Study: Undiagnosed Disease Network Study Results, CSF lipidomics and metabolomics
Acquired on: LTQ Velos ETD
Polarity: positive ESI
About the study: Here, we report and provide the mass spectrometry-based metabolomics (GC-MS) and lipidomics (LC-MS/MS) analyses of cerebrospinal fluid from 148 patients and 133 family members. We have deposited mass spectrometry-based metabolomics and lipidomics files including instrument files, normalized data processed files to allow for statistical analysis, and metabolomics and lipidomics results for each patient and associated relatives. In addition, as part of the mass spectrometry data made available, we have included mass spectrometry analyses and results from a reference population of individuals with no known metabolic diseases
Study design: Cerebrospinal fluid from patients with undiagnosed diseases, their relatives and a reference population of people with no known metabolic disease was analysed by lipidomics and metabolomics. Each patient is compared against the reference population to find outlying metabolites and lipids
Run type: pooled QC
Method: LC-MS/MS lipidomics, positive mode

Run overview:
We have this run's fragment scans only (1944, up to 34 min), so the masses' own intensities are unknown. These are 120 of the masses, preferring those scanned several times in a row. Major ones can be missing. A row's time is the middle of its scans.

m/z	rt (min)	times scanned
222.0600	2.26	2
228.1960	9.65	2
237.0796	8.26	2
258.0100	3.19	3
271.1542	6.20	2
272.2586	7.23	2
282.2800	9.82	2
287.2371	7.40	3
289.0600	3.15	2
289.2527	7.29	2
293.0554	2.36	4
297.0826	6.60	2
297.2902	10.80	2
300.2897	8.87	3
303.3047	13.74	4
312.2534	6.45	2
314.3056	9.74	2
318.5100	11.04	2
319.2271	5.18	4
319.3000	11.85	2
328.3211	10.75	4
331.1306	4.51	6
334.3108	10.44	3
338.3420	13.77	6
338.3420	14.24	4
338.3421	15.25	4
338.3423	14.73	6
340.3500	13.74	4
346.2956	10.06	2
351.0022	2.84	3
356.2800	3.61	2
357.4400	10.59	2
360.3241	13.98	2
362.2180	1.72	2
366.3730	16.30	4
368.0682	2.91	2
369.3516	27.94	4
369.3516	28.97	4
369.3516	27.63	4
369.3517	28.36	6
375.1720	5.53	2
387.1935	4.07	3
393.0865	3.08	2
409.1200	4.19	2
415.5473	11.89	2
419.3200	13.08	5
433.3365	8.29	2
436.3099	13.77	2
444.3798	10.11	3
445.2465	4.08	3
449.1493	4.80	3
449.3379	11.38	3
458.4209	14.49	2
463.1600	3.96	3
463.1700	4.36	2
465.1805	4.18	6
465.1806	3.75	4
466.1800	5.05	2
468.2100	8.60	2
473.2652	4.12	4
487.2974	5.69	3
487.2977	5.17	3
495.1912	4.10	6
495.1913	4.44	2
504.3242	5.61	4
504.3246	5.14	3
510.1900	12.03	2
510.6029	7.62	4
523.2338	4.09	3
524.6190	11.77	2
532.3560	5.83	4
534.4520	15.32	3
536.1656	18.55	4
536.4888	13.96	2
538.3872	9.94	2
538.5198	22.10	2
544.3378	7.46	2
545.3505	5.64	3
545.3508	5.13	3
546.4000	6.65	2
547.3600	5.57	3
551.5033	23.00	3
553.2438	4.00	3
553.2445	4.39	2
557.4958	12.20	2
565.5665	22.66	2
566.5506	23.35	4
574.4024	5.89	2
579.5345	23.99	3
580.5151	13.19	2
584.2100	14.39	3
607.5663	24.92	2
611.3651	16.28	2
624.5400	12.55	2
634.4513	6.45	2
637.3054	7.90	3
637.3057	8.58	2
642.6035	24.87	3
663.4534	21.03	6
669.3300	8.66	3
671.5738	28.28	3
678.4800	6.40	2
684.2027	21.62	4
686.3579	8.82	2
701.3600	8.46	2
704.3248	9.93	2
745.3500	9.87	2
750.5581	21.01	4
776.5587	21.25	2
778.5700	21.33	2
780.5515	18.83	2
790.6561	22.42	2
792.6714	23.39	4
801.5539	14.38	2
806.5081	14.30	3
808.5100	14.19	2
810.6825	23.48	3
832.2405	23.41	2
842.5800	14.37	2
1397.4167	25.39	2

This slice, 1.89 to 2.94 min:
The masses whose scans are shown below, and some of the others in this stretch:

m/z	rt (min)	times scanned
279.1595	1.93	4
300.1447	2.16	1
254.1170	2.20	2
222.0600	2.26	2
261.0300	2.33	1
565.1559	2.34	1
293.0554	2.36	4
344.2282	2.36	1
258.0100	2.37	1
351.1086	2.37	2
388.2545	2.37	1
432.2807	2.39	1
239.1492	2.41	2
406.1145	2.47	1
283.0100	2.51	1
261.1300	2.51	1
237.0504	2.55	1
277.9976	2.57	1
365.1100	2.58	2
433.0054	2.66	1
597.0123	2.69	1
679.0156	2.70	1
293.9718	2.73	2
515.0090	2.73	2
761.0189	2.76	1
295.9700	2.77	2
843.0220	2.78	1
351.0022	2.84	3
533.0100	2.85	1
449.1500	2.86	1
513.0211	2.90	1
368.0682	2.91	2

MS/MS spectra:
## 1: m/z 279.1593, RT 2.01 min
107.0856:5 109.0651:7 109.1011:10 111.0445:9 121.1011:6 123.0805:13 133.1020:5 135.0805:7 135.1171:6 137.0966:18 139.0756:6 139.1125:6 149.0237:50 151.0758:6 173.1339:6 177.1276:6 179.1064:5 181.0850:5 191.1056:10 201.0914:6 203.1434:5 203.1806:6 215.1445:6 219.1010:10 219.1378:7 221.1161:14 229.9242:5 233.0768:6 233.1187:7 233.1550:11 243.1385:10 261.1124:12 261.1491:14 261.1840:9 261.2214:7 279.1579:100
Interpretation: Ion C16H23O4+, likely [M+H]+ of C16H22O4; structure open. Confidence 1.00.
Fragment ions: 279.1579 = precursor; 261.1491 = C16H21O3+ (H2O lost); 243.1385 = C16H19O2+ (2 H2O lost); 219.1378 = C14H19O2+ (C2H4O2 lost); 219.1010 = C13H15O3+ (C3H8O lost); 203.1434 = C14H19O+ (C2H4O3 lost); 201.0914 = C13H13O2+; 179.1064 = C11H15O2+; 177.1276 = C12H17O+; 151.0758 = C9H11O2+; 149.0237 = C8H5O3+; 139.1125 = C9H15O+; 139.0756 = C8H11O2+; 137.0966 = C9H13O+; 135.1171 = C10H15+; 135.0805 = C9H11O+; 133.1020 = C10H13+; 123.0805 = C8H11O+; 121.1011 = C9H13+; 111.0445 = C6H7O2+; 109.1011 = C8H13+; 109.0651 = C7H9O+; 107.0856 = C8H11+
Structure candidates for C16H22O4 [M+H]+, most likely first: Dibutyl phthalate, CCCCOC(=O)c1ccccc1C(=O)OCCCC, p=14%; Octyl hydrogen phthalate, CCCCCCCCOC(=O)c1ccccc1C(=O)O, p=4%; none of these, p=82%

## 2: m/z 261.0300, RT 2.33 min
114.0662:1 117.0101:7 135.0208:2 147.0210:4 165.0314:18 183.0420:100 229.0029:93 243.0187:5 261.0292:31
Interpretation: Reads as metal adduct ion. Confidence 0.72.

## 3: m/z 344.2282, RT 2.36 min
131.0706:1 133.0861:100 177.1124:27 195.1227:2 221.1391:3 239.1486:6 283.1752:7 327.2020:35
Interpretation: C14H30O8, seen as [M+NH4]+; assigned to heptaethylene glycol, OCCOCCOCCOCCOCCOCCOCCO. Confidence 0.99. Likely class: Organooxygen compounds.
Fragment ions: 327.2020 = C14H31O8+ (NH3 lost); 283.1752 = C12H27O7+ (piece *OCCOCCOCCOCCOCCOCCO); 239.1486 = C10H23O6+ (piece *OCCOCCOCCOCCOCCO); 177.1124 = C8H17O4+ (piece *CCOCCOCCOCCO); 133.0861 = C6H13O3+ (piece *CCOCCOCCO)
Structure candidates for C14H30O8 [M+NH4]+, most likely first: heptaethylene glycol, OCCOCCOCCOCCOCCOCCOCCO, p=99%; none of these, p=1%

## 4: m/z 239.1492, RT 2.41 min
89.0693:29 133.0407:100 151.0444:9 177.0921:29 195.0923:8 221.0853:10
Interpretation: Ion formula C10H23O6+; adduct and structure open. This scan alone may not settle the call. Much of the strong signal is not assigned to this ion.

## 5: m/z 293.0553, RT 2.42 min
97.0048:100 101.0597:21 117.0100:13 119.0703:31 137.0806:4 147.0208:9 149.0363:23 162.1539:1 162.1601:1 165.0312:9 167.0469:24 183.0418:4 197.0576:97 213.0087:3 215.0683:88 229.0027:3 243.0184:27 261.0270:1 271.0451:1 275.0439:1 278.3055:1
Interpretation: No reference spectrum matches. Candidate ion formulas, none certain: C7H19O8P2+ 0.67. Top candidate: [M+H]+ of C7H18O8P2. Assuming C7H19O8P2+: assigned ions: 243.0184 C6H13O6P2+, 197.0576 C6H14O5P+, 183.0418 C5H12O5P+, 167.0469 C5H12O4P+, 165.0312 C5H10O4P+, 149.0363 C5H10O3P+, 147.0208 C5H8O3P+, 137.0806 C5H13O4+, 119.0703 C5H11O3+, 101.0597 C5H9O2+, 97.0048 CH6O3P+.

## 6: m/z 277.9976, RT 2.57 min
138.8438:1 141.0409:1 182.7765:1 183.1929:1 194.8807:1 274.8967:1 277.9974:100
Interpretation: Reads as inorganic or metal-containing ion. Confidence 0.65.

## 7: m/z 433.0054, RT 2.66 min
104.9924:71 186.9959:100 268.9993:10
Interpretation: Likely salt cluster ion: C10H15O10Na6+. Confidence 0.87.

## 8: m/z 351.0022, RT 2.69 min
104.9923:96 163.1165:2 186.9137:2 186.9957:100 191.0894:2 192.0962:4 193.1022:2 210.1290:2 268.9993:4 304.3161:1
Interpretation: Likely salt cluster ion: C8H12O8Na5+. Confidence 0.97.

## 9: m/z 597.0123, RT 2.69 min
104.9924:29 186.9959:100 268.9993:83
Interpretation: Likely salt cluster ion: C14H21O14Na8+. Confidence 0.94.

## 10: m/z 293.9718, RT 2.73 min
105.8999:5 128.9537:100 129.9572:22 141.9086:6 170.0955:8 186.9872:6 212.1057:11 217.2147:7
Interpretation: Reads as inorganic or metal-containing ion. Confidence 0.65.

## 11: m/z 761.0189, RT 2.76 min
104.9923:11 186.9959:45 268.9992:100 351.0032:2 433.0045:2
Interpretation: Likely salt cluster ion: C18H27O18Na10+. Confidence 0.85.

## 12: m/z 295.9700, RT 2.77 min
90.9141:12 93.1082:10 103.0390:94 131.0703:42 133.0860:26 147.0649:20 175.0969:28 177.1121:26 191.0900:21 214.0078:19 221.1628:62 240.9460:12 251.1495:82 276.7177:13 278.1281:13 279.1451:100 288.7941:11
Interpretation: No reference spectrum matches. Formula: undetermined.

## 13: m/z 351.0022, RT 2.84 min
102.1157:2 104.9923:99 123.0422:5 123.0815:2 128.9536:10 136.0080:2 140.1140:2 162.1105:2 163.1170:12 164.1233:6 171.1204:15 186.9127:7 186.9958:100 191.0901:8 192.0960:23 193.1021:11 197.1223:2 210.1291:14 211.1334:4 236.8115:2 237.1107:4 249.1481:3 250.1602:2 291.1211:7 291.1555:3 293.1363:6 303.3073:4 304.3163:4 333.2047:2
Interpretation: Likely salt cluster ion: C8H12O8Na5+. Confidence 0.97.

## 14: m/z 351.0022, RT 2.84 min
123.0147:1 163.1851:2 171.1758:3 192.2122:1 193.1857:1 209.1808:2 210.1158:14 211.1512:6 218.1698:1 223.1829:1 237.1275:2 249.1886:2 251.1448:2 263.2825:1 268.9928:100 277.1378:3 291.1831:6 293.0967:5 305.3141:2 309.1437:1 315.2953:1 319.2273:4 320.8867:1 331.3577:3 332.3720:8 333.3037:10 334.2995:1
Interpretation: Likely salt cluster ion: C8H12O8Na5+. This scan alone may not settle the call. Confidence 0.95.

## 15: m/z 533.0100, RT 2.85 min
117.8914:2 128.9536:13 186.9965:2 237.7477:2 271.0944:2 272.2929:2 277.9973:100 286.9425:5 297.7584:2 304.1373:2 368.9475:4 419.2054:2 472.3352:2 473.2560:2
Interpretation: Best ion formula, uncertain: C19H17BrF3N4O4S+. Confidence 0.60.

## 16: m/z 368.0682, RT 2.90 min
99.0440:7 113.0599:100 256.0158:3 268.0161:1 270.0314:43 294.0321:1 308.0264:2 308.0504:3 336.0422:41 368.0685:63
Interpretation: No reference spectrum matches. Candidate ion formulas, none certain: C19H15NO5P+ 0.24; C20H15ClNO4+ 0.17. Precursor loses CH4O to 336.0422. Small ions: 113.0599 C6H9O2+, 99.0440 C5H7O2+.

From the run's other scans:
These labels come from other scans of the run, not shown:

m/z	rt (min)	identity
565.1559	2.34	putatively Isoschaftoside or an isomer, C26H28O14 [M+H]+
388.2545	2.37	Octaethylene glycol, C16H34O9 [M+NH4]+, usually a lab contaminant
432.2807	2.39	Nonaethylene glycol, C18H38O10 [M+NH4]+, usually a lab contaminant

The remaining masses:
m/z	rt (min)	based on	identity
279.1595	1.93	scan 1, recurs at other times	probably C16H22O4 [M+H]+ (perhaps background, or a peak's tail)
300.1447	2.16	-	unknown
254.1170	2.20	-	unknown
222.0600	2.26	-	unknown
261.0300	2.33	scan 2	probably a metal adduct ion
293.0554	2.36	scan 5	unknown
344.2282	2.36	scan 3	heptaethylene glycol, C14H30O8 [M+NH4]+, usually a lab contaminant
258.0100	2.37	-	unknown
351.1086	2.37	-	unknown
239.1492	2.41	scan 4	probably C10H23O6+ (the spectrum may be mixed)
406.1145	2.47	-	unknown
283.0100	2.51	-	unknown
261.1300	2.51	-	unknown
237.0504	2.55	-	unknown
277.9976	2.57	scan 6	probably an inorganic or metal-containing ion
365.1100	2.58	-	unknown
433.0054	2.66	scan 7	probably a salt cluster ion
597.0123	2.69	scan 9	probably a salt cluster ion
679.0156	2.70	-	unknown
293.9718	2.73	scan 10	probably an inorganic or metal-containing ion
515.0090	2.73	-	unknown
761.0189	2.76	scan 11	probably a salt cluster ion
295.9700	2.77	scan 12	unknown
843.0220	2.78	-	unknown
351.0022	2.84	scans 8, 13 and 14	probably a salt cluster ion
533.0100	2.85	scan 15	tentatively C19H17BrF3N4O4S+
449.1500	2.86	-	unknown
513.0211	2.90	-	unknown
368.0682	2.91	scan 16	unknown